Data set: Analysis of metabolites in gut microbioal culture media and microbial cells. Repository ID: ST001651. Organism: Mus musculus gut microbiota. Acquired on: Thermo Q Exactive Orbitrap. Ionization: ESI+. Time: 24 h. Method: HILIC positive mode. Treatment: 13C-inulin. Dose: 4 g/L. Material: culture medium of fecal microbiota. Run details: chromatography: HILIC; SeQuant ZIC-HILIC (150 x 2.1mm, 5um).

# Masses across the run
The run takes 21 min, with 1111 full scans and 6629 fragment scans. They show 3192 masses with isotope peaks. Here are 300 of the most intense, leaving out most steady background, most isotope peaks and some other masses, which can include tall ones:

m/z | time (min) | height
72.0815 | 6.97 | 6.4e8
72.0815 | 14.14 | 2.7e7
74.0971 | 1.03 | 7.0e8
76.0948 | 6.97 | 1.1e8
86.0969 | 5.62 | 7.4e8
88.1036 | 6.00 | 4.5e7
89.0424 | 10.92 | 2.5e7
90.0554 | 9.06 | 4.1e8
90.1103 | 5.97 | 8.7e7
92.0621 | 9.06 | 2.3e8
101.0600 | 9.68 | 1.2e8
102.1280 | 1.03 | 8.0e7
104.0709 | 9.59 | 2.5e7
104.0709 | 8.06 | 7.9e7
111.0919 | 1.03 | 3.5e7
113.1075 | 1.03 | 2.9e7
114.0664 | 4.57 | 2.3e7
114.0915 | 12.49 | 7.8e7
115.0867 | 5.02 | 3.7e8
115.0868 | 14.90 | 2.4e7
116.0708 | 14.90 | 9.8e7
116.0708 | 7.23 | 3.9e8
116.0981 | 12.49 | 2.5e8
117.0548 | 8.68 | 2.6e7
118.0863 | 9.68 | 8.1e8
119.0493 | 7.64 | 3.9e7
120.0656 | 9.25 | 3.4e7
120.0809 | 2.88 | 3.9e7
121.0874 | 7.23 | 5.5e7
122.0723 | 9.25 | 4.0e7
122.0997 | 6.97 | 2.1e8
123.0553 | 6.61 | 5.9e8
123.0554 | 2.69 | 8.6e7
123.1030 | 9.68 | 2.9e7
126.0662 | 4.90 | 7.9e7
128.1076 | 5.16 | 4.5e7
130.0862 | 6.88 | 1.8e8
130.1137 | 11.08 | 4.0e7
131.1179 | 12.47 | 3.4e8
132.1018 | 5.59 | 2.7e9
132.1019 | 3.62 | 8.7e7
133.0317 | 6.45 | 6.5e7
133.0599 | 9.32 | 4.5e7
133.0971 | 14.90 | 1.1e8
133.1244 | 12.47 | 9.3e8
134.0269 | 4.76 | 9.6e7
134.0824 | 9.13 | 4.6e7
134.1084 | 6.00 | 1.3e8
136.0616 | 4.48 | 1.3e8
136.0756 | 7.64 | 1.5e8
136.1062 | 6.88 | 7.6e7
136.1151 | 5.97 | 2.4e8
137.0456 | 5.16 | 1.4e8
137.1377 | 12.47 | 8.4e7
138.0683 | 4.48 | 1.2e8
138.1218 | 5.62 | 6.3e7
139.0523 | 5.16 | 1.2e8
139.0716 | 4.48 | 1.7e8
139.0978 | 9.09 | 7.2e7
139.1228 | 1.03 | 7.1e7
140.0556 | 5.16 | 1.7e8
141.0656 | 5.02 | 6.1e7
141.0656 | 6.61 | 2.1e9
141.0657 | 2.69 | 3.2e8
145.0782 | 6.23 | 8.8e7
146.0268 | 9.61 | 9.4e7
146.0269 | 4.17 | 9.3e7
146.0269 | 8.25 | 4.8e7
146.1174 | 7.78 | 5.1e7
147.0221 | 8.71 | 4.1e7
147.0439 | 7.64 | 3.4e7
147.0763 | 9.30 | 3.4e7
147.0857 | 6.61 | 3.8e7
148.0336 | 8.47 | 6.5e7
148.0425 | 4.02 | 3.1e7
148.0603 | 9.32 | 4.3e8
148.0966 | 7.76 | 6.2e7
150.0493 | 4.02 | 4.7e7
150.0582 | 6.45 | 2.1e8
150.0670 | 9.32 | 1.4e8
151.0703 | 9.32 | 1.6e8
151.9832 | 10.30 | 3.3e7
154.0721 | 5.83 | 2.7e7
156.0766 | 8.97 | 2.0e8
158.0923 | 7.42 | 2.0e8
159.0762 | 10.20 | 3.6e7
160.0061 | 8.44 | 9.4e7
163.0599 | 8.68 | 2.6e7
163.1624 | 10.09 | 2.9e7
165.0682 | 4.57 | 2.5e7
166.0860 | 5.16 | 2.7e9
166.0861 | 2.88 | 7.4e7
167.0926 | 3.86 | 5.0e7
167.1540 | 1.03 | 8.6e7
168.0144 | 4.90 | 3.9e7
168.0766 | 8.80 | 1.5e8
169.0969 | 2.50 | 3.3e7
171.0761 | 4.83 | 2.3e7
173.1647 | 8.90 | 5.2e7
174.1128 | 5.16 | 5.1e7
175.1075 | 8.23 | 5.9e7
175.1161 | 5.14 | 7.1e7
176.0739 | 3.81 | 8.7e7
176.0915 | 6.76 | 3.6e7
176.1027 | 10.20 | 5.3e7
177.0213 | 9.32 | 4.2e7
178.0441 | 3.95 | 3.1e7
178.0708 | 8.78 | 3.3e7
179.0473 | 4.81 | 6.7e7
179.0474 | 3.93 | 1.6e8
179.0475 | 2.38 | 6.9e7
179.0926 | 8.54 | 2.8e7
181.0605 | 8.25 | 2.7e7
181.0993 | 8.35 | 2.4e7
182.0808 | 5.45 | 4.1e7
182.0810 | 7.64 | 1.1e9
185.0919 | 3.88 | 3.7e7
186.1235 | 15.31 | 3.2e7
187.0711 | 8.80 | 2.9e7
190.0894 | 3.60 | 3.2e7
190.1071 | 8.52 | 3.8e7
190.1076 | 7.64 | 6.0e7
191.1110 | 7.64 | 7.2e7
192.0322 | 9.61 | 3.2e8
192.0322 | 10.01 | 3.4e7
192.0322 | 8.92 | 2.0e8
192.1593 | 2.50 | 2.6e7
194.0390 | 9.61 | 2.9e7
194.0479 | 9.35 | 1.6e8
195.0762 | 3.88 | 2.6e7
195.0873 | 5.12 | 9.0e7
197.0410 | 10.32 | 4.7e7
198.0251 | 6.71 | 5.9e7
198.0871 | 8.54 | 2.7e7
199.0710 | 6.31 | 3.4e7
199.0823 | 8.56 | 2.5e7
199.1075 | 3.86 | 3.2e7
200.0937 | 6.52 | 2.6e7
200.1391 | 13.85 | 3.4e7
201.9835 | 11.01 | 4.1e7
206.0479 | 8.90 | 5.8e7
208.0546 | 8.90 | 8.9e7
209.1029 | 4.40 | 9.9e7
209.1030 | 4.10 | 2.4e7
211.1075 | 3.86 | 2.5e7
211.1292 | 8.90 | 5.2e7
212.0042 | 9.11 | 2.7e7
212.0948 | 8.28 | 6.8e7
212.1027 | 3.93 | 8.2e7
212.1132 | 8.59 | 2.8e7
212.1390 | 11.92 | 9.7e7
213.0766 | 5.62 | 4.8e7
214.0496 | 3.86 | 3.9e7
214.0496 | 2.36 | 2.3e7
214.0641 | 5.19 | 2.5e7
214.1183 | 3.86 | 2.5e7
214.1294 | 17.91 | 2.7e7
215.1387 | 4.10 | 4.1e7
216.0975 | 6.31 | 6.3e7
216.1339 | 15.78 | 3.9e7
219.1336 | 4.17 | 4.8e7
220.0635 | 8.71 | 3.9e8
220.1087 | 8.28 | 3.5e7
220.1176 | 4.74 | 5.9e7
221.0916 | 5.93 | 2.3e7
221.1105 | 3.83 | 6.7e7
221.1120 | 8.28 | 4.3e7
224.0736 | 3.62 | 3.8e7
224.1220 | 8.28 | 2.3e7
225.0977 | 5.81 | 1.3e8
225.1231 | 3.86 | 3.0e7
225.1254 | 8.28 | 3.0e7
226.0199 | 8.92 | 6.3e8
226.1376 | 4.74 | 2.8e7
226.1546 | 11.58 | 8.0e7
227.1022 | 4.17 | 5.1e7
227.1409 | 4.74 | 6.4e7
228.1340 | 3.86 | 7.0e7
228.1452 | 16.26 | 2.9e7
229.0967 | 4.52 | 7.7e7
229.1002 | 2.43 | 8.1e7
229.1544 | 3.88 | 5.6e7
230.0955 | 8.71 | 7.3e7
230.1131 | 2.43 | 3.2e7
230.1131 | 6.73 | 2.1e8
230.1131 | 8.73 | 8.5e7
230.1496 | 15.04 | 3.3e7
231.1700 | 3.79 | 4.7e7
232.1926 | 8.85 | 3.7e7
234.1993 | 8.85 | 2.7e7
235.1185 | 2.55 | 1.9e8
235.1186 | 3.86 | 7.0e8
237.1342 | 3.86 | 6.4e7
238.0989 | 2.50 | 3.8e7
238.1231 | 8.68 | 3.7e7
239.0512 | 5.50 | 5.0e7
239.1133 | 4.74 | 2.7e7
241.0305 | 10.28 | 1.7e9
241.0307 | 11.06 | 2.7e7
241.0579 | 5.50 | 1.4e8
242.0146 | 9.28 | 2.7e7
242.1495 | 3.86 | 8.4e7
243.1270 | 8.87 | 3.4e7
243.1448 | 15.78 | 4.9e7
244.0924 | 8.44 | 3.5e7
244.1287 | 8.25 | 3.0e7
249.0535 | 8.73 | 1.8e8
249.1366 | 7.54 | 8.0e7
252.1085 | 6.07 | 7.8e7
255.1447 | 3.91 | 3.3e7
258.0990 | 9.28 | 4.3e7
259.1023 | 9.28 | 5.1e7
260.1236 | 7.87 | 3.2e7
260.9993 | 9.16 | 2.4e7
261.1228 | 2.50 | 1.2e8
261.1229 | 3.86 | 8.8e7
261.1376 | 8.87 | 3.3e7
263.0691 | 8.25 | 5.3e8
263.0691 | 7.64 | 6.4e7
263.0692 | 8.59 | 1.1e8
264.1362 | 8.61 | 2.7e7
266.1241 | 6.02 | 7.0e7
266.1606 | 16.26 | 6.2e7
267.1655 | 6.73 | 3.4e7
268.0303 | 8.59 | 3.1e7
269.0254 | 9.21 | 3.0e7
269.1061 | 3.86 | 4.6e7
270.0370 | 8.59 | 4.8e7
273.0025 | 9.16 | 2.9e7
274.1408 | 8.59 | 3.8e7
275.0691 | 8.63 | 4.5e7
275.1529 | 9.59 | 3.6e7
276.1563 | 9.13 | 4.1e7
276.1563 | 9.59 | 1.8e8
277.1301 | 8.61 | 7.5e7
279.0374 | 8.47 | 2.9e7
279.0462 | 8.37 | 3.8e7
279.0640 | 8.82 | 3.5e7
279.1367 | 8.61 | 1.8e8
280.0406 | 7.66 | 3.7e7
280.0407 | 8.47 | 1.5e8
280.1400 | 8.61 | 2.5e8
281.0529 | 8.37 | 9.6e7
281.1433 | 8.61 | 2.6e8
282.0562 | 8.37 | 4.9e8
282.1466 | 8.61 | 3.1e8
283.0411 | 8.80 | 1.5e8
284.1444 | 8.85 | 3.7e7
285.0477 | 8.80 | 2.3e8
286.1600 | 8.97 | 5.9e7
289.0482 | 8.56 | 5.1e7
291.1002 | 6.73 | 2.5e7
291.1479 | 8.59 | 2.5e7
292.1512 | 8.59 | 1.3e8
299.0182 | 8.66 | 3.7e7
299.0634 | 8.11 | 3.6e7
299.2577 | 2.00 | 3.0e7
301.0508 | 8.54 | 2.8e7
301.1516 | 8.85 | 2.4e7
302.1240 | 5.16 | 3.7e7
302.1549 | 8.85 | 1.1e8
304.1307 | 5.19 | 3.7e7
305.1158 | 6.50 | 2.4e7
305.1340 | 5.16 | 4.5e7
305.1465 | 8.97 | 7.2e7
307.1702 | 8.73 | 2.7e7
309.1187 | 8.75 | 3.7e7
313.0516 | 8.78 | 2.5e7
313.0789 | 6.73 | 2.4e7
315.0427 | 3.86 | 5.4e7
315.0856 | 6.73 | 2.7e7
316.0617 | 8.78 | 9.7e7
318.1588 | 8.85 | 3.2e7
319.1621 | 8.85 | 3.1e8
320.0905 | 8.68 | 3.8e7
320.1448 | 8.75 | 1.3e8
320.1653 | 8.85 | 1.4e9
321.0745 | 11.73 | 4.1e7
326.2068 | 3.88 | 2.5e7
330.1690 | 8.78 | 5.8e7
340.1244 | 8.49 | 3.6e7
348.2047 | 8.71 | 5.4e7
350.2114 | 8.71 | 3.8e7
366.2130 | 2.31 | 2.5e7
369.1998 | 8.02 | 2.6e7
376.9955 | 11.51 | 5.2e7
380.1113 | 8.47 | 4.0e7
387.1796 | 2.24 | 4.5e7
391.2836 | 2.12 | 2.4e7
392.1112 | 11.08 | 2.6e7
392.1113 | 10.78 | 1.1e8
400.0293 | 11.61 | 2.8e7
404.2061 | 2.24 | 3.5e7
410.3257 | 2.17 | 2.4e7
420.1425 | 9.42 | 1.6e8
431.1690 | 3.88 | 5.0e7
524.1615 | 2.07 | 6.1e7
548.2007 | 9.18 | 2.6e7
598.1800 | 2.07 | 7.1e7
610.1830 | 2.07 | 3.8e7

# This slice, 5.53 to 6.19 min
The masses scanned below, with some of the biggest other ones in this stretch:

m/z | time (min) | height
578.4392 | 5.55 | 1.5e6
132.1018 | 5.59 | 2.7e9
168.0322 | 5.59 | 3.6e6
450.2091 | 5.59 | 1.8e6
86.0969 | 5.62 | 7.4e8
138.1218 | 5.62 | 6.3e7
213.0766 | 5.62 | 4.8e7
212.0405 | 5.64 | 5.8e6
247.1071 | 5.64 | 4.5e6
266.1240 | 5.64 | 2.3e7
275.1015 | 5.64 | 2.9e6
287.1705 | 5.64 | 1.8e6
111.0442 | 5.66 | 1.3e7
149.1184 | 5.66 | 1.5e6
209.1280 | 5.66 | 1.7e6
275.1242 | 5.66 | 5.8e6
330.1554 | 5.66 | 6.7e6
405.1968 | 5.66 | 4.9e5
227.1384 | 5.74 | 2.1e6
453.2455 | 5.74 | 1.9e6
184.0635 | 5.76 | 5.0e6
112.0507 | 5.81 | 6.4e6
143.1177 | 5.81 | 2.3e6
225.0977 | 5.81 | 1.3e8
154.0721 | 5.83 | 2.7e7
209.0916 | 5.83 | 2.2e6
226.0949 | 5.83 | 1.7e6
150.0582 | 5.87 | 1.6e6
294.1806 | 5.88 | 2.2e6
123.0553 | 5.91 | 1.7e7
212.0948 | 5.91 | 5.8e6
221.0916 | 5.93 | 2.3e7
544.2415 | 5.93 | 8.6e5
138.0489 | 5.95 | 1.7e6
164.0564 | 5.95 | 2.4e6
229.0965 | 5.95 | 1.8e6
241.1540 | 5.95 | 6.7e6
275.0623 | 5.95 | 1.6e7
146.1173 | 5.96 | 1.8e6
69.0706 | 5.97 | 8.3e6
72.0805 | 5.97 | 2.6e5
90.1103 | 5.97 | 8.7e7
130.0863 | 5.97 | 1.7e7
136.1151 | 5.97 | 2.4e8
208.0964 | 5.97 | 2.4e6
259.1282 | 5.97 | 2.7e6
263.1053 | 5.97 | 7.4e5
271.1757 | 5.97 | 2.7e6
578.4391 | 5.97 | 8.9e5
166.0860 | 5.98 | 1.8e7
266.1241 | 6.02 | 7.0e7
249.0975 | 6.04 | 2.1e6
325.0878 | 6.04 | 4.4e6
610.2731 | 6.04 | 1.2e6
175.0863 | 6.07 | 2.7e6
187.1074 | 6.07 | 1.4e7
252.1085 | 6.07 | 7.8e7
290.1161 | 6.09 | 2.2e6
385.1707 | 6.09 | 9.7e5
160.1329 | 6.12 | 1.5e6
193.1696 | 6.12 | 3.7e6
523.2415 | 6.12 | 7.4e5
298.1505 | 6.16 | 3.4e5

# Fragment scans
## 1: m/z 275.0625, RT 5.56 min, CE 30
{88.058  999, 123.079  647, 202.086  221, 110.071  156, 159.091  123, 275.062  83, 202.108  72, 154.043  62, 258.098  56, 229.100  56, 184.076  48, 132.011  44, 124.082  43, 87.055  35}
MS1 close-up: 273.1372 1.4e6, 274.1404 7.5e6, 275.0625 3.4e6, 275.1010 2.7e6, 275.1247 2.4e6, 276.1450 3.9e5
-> Best ion formula, uncertain: C9H15N4O2S2+. Some main peaks are unassigned, so the spectrum may be mixed. The spectrum may be mixed.

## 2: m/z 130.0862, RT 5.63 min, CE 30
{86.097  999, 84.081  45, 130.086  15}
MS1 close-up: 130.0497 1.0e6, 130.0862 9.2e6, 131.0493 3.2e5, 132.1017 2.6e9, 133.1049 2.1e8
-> The ion is C6H12NO2+.
Assigned peaks:
- 130.086 C6H12NO2+ precursor
- 86.097 C5H12N+
- 84.081 C5H10N+

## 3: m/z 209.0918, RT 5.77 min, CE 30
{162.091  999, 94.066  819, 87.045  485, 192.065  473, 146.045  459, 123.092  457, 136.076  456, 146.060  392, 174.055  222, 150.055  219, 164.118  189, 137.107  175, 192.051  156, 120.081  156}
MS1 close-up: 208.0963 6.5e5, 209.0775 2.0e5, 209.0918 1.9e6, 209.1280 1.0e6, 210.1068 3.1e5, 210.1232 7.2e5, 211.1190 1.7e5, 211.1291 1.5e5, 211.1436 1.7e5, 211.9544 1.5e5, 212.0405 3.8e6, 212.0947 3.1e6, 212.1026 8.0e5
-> The ion is C10H13N2O3+.
Assigned peaks:
- 192.065 C10H10NO3+
- 174.055 C10H8NO2+
- 150.055 C8H8NO2+
- 146.060 C9H8NO+
- 137.107 C8H13N2+
- 136.076 C8H10NO+
- 123.092 C7H11N2+
- 120.081 C8H10N+
- 94.066 C6H8N+
- 87.045 C4H7O2+

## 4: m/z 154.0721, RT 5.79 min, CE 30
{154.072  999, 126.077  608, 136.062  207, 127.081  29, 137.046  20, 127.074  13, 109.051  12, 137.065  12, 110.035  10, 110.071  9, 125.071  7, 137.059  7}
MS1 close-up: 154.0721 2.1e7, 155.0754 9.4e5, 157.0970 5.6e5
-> Level 2: C5H7N5O | [M+H]+ | Nc1ncnc(N)c1NC=O.
Assigned peaks:
- 154.072 C5H8N5O+ precursor
- 137.046 C5H5N4O+
- 136.062 C5H6N5+
- 110.035 C4H4N3O+
- 109.051 C4H5N4+

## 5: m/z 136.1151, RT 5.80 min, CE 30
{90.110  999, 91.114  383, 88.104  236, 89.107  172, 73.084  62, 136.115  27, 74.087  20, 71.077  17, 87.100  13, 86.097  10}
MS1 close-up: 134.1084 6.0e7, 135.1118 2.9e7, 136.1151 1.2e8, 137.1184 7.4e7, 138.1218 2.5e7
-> Losses from the precursor: CH2O2 to 90.110. No confident formula. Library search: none.

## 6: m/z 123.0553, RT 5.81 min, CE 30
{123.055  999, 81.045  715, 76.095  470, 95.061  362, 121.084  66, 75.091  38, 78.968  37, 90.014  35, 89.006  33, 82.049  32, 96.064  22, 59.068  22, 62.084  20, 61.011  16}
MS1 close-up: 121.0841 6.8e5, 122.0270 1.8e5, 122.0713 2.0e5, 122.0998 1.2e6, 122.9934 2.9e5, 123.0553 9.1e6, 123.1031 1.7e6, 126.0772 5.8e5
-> C6H7N2O+; most likely C6H6N2O as [M+H]+. No structure assigned. A better scan would help confirm this.
Candidates, with the chance of each:
- 2-Acetylpyrazine, CC(=O)c1cnccn1 as [M+H]+, p=47%
- imidazole propionate, O=C(O)CCc1c[nH]cn1 as [M+H-H2O]+, p=4%
- not listed, p=49%
Assigned peaks:
- 123.055 C6H7N2O+ precursor
- 95.061 C5H7N2+
- 81.045 C4H5N2+

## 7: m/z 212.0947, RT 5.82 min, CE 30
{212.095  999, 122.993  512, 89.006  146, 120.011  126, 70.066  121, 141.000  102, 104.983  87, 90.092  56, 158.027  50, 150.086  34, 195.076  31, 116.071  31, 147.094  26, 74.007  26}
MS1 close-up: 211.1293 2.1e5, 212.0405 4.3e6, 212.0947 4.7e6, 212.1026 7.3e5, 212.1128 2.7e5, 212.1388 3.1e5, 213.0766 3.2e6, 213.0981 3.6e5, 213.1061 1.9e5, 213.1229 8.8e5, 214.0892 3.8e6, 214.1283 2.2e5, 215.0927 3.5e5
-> Best ion formula, uncertain: C7H18NO4S+. This spectrum alone may not be enough to confirm it. The spectrum may be mixed.

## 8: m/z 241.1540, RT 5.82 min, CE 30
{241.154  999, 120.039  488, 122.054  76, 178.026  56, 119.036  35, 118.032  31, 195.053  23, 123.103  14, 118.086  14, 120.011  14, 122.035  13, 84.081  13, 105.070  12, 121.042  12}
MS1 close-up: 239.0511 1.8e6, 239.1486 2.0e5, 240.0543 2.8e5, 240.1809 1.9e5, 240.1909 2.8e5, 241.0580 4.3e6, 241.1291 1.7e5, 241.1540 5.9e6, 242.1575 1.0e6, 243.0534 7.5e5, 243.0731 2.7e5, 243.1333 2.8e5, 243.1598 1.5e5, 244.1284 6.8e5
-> Best ion formula, uncertain: C12H21N2O3+. A better scan would help confirm this.

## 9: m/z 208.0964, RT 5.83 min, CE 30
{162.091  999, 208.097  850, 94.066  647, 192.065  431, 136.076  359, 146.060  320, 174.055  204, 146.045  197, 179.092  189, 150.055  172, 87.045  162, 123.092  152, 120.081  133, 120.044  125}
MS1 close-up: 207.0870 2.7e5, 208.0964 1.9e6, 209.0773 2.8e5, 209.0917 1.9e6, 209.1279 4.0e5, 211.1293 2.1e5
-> C11H14NO3+; most likely C11H13NO3 as [M+H]+. No structure assigned.
Assigned peaks:
- 208.097 C11H14NO3+ precursor
- 192.065 C10H10NO3+
- 174.055 C10H8NO2+
- 162.091 C10H12NO+
- 150.055 C8H8NO2+
- 146.060 C9H8NO+
- 136.076 C8H10NO+
- 120.081 C8H10N+
- 120.044 C7H6NO+
- 94.066 C6H8N+
- 87.045 C4H7O2+

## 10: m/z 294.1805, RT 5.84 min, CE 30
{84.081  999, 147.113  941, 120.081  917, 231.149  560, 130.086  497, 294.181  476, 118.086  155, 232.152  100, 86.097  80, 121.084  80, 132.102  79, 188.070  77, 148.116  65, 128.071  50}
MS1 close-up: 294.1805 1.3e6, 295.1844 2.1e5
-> C15H24N3O3+ fits the precursor's mass; [M+H]+ of C15H23N3O3. Structure not assigned.
Assigned peaks:
- 294.181 C15H24N3O3+ precursor
- 231.149 C14H19N2O+
- 147.113 C6H15N2O2+
- 132.102 C6H14NO2+
- 130.086 C6H12NO2+
- 128.071 C6H10NO2+
- 120.081 C8H10N+
- 118.086 C5H12NO2+
- 86.097 C5H12N+
- 84.081 C5H10N+

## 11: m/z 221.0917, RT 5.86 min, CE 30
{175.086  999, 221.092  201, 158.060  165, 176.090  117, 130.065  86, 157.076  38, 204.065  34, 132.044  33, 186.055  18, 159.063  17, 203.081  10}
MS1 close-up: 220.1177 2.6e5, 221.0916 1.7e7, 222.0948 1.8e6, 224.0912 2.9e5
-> Tentatively Oxindolylalanine, NC(CC1C(=O)Nc2ccccc21)C(=O)O (C11H12N2O3, [M+H]+). Class: Indoles and derivatives.
Candidates for C11H12N2O3 [M+H]+, with the chance of each:
- Oxindolylalanine, NC(CC1C(=O)Nc2ccccc21)C(=O)O, p=64%
- O=C(O)C1CC2c3ccccc3NOC2N1, p=4%
- 2-(3-amino-2-oxo-3,4-dihydro-1H-quinolin-4-yl)acetic acid, NC1C(=O)Nc2ccccc2C1CC(=O)O, p=4%
- O=C(O)C1CC2(O)c3ccccc3NC2N1, p=3%
- not listed, p=25%
Assigned peaks:
- 221.092 C11H13N2O3+ precursor
- 175.086 C10H11N2O+
- 158.060 C10H8NO+
- 130.065 C9H8N+

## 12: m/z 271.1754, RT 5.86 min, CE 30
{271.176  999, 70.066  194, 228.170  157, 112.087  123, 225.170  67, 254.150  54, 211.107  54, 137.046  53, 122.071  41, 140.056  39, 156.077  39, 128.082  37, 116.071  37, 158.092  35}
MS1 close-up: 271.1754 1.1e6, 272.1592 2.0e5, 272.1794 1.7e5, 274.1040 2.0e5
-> Best ion formula, uncertain: C12H23N4O3+.
Assigned peaks:
- 271.176 C12H23N4O3+ precursor
- 254.150 C12H20N3O3+
- 228.170 C11H22N3O2+
- 225.170 C11H21N4O+
- 211.107 C10H15N2O3+
- 158.092 C6H12N3O2+
- 156.077 C6H10N3O2+
- 137.046 C5H5N4O+
- 128.082 C5H10N3O+
- 122.071 C6H8N3+
- 116.071 C5H10NO2+
- 112.087 C5H10N3+
- 70.066 C4H8N+

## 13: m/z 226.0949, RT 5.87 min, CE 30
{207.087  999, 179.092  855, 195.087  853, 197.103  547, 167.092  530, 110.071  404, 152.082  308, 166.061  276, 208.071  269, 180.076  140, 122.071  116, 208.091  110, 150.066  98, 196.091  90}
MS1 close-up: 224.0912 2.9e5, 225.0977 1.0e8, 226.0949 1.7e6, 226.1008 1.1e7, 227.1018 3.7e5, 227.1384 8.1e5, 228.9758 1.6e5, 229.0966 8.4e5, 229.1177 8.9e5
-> Low-mass fragments fit 152.082 C7H10N3O+, 122.071 C6H8N3+, 110.071 C5H8N3+. No confident formula. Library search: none. The spectrum may be mixed.

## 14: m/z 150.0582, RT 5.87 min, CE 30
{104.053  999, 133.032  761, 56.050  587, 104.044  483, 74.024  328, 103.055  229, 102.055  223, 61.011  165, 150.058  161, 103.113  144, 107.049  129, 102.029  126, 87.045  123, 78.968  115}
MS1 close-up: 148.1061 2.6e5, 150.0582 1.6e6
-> Tentatively Methionine, CSCCC(N)C(=O)O (C5H11NO2S, [M+H]+).
Candidates for C5H11NO2S [M+H]+, with the chance of each:
- Methionine, CSCCC(N)C(=O)O, p=61%
- not listed, p=39%
Assigned peaks:
- 150.058 C5H12NO2S+ precursor
- 133.032 C5H9O2S+
- 104.053 C4H10NS+
- 102.055 C4H8NO2+
- 87.045 C4H7O2+
- 74.024 C2H4NO2+
- 61.011 C2H5S+
- 56.050 C3H6N+

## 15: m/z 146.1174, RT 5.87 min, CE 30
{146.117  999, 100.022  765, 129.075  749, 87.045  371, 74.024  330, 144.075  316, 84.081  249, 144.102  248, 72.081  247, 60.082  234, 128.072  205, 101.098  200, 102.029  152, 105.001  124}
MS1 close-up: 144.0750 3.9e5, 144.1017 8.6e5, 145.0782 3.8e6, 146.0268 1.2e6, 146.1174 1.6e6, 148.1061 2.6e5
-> Best ion formula, uncertain: C7H16NO2+. A better scan would help confirm this.

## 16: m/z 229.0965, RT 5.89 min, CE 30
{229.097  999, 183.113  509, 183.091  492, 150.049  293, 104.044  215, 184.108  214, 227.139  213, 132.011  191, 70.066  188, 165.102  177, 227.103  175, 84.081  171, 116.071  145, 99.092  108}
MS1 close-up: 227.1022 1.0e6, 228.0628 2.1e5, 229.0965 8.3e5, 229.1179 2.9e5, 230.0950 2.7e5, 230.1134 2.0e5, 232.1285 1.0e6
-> Best ion formula, uncertain: C13H13N2O2+. This ion alone may not settle the call.

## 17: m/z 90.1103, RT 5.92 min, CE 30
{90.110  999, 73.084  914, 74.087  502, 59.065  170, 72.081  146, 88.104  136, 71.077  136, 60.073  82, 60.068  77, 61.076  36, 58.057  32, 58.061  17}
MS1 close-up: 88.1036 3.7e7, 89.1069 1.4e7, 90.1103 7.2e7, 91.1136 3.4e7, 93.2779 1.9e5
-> Best ion formula, uncertain: C4H13N2+. What was isolated is the M+1 isotope of that ion.

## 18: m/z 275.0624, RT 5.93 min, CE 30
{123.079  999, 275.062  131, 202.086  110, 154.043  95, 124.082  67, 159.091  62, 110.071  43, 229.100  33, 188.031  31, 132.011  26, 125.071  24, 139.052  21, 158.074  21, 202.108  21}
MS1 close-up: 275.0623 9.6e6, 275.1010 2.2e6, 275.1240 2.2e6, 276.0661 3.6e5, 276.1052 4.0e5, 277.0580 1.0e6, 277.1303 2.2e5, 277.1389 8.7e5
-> Best ion formula, uncertain: C9H15N4O2S2+.
Candidates for C9H14N4O2S2 [M+H]+, with the chance of each:
- Cc1ncc(CSSCC(N)C(=O)O)c(N)n1 (in silico), p=12%
- not listed, p=88%
Assigned peaks:
- 275.062 C9H15N4O2S2+ precursor
- 154.043 C6H8N3S+
- 123.079 C6H9N3+•
- 110.071 C5H8N3+

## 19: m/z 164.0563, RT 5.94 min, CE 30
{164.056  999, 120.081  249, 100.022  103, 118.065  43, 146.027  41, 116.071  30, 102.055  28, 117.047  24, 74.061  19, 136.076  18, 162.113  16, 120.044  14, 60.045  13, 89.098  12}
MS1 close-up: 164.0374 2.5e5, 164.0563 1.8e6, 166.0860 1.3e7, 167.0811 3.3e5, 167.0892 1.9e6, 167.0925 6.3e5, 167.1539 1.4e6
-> Low-mass fragments fit 118.065 C8H8N+, 116.071 C5H10NO2+, 102.055 C4H8NO2+, 74.061 C3H8NO+. No confident formula. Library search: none.

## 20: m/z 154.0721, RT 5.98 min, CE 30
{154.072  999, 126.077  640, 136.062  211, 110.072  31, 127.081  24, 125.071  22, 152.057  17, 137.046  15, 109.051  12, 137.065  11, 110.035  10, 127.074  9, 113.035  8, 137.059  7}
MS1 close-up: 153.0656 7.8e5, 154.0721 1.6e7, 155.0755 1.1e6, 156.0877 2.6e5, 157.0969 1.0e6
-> C5H7N5O, [M+H]+: Nc1ncnc(N)c1NC=O or an isomer (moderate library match).
Assigned peaks:
- 154.072 C5H8N5O+ precursor
- 137.046 C5H5N4O+
- 136.062 C5H6N5+
- 110.035 C4H4N3O+
- 109.051 C4H5N4+

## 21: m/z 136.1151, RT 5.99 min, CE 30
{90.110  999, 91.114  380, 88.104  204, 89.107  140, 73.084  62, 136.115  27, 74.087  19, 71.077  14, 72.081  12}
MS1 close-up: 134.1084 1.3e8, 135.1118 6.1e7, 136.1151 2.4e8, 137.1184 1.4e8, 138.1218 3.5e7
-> Losses from the precursor: CH2O2 to 90.110. No confident formula. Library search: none.

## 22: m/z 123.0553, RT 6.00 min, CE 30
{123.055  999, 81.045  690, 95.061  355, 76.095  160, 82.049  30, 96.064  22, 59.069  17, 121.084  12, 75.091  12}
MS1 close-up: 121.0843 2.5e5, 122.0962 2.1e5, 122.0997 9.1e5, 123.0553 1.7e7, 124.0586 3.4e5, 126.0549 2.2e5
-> C6H7N2O+; most likely C6H6N2O as [M+H]+. No structure assigned.
Assigned peaks:
- 123.055 C6H7N2O+ precursor
- 95.061 C5H7N2+
- 81.045 C4H5N2+

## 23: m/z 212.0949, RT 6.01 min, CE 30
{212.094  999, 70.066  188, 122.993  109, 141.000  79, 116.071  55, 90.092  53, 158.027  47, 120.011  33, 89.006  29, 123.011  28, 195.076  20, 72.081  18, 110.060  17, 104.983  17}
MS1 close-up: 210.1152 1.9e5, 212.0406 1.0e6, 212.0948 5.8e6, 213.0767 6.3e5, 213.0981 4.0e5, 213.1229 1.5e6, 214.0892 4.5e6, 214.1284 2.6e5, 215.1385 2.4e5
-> Best ion formula, uncertain: C7H18NO4S+. This spectrum alone may not be enough to confirm it.
Candidates for C7H17NO4S [M+H]+, with the chance of each:
- C[N+](C)(CCO)CCCS(=O)(=O)[O-], p=29%
- not listed, p=71%
Assigned peaks:
- 212.094 C7H18NO4S+ precursor
- 123.011 C3H7O3S+
- 116.071 C5H10NO2+
- 110.060 C6H8NO+
- 90.092 C4H12NO+
- 89.006 C3H5OS+
- 72.081 C4H10N+
- 70.066 C4H8N+

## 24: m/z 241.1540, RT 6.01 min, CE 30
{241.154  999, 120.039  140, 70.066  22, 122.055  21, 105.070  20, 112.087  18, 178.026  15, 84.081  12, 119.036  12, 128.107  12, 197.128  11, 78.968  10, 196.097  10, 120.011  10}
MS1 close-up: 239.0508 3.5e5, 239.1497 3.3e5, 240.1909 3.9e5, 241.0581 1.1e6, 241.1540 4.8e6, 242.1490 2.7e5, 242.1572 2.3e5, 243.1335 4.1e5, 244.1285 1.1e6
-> Best ion formula, uncertain: C12H21N2O3+. A better scan would help confirm this.

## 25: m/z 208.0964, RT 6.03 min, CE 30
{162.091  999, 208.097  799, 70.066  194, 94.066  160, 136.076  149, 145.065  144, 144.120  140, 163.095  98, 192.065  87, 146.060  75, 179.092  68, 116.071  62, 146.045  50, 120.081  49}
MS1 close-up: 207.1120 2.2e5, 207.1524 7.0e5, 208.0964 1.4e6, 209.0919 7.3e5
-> C11H14NO3+; most likely C11H13NO3 as [M+H]+. No structure assigned.
Assigned peaks:
- 208.097 C11H14NO3+ precursor
- 192.065 C10H10NO3+
- 162.091 C10H12NO+
- 146.060 C9H8NO+
- 145.065 C10H9O+
- 136.076 C8H10NO+
- 120.081 C8H10N+
- 116.071 C5H10NO2+
- 94.066 C6H8N+
- 70.066 C4H8N+

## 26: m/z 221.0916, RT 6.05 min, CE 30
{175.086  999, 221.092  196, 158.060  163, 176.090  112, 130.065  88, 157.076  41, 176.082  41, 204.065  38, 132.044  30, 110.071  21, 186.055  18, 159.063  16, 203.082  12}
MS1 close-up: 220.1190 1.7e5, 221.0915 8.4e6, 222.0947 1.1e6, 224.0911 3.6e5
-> Tentatively Oxindolylalanine, NC(CC1C(=O)Nc2ccccc21)C(=O)O (C11H12N2O3, [M+H]+).
Candidates for C11H12N2O3 [M+H]+, with the chance of each:
- Oxindolylalanine, NC(CC1C(=O)Nc2ccccc21)C(=O)O, p=63%
- O=C(O)C1CC2c3ccccc3NOC2N1, p=4%
- 2-(3-amino-2-oxo-3,4-dihydro-1H-quinolin-4-yl)acetic acid, NC1C(=O)Nc2ccccc2C1CC(=O)O, p=4%
- O=C(O)C1CC2(O)c3ccccc3NC2N1, p=3%
- not listed, p=26%
Assigned peaks:
- 221.092 C11H13N2O3+ precursor
- 175.086 C10H11N2O+
- 158.060 C10H8NO+
- 157.076 C10H9N2+
- 130.065 C9H8N+

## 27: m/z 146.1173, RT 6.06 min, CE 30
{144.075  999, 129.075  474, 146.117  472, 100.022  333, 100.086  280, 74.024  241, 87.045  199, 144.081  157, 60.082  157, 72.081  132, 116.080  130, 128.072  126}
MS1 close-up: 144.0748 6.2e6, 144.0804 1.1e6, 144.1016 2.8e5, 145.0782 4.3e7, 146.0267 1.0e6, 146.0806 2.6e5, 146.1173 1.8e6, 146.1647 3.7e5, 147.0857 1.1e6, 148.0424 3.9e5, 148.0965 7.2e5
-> Best ion formula, uncertain: C7H16NO2+.

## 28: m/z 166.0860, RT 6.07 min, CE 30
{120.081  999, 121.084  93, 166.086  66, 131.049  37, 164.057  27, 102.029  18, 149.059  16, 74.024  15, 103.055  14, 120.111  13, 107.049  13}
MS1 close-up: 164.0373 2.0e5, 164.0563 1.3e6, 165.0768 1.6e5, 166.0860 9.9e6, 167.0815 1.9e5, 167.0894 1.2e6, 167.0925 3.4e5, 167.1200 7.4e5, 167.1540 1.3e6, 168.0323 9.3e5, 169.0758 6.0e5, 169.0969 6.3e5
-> Putatively Phenylalanine (C9H11NO2, [M+H]+): NC(Cc1ccccc1)C(=O)O. (Organic acids and derivatives > Carboxylic acids and derivatives).
Assigned peaks:
- 166.086 C9H12NO2+ precursor
- 149.059 C9H9O2+
- 131.049 C9H7O+
- 120.081 C8H10N+
- 107.049 C7H7O+
- 103.055 C8H7+

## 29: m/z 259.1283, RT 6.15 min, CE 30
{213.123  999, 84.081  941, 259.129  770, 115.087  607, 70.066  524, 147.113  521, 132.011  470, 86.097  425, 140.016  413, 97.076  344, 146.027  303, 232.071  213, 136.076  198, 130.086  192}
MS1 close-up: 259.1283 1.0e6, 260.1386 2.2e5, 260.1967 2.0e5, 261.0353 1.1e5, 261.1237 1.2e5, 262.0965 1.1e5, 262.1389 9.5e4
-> C11H19N2O5+; most likely C11H18N2O5 as [M+H]+. No structure assigned. Class: Carboxylic acids and derivatives.
Assigned peaks:
- 259.129 C11H19N2O5+ precursor
- 213.123 C10H17N2O3+
- 147.113 C6H15N2O2+
- 136.076 C8H10NO+
- 130.086 C6H12NO2+
- 115.087 C5H11N2O+
- 97.076 C5H9N2+
- 86.097 C5H12N+
- 84.081 C5H10N+
- 70.066 C4H8N+

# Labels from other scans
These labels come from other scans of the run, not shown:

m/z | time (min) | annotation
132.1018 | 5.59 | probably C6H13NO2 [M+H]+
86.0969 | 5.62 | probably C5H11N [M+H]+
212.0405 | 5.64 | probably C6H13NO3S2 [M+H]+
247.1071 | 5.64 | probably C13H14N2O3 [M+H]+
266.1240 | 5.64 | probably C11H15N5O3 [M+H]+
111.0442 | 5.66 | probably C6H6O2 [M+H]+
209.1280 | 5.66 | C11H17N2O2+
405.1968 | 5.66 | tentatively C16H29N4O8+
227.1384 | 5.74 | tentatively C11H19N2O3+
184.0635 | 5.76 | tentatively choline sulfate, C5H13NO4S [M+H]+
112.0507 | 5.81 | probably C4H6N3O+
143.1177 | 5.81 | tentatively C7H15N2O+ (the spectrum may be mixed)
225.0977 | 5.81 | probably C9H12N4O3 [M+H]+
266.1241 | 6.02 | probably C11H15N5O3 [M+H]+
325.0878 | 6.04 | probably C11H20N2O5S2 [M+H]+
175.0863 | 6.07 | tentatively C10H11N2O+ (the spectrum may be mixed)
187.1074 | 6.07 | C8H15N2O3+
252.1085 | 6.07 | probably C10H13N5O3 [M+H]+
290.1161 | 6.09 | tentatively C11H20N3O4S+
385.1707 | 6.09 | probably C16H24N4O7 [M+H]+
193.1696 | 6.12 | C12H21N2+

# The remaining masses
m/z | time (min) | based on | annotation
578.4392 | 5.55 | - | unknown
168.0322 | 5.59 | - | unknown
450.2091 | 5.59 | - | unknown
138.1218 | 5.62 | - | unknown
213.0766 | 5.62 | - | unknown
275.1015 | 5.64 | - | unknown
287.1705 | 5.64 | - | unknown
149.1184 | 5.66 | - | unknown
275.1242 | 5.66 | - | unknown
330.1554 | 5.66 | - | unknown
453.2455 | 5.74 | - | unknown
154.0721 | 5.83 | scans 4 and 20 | putatively Nc1ncnc(N)c1NC=O, C5H7N5O [M+H]+
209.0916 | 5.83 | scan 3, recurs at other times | C10H13N2O3+ (perhaps background, or a peak's tail)
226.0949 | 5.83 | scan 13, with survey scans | probably an isotope peak of 225.0977
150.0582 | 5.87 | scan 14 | tentatively Methionine, C5H11NO2S [M+H]+
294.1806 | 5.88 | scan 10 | probably C15H23N3O3 [M+H]+
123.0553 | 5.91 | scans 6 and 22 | probably C6H6N2O [M+H]+
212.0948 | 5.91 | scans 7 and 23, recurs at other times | tentatively C7H18NO4S+ (the spectrum may be mixed) (perhaps background, or a peak's tail)
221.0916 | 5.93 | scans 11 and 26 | tentatively Oxindolylalanine, C11H12N2O3 [M+H]+
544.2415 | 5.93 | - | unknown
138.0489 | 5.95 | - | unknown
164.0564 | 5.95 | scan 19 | unknown
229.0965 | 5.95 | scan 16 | tentatively C13H13N2O2+
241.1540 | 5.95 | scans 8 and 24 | tentatively C12H21N2O3+
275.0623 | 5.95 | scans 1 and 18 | tentatively C9H15N4O2S2+ (the spectrum may be mixed)
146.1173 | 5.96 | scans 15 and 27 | tentatively C7H16NO2+
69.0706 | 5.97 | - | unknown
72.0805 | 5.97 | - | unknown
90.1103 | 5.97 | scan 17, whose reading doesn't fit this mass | unknown
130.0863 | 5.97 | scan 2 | C6H12NO2+
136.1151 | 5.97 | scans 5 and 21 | unknown
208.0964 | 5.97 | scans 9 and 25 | probably C11H13NO3 [M+H]+
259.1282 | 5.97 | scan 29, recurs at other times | probably C11H18N2O5 [M+H]+ (perhaps background, or a peak's tail)
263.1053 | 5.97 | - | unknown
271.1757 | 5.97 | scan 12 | tentatively C12H23N4O3+
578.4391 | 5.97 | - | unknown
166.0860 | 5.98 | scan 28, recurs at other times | putatively Phenylalanine, C9H11NO2 [M+H]+ (perhaps background, or a peak's tail)
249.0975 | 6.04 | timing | probably [M+H-NH3]+ of the molecule that gives 266.1241 (C11H15N5O3)
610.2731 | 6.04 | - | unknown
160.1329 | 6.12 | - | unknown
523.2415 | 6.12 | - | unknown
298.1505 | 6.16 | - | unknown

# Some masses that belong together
- At 6.02 min, 2 masses probably come from one molecule, C11H15N5O3: 266.1241 [M+H]+ and 249.0975 [M+H-NH3]+.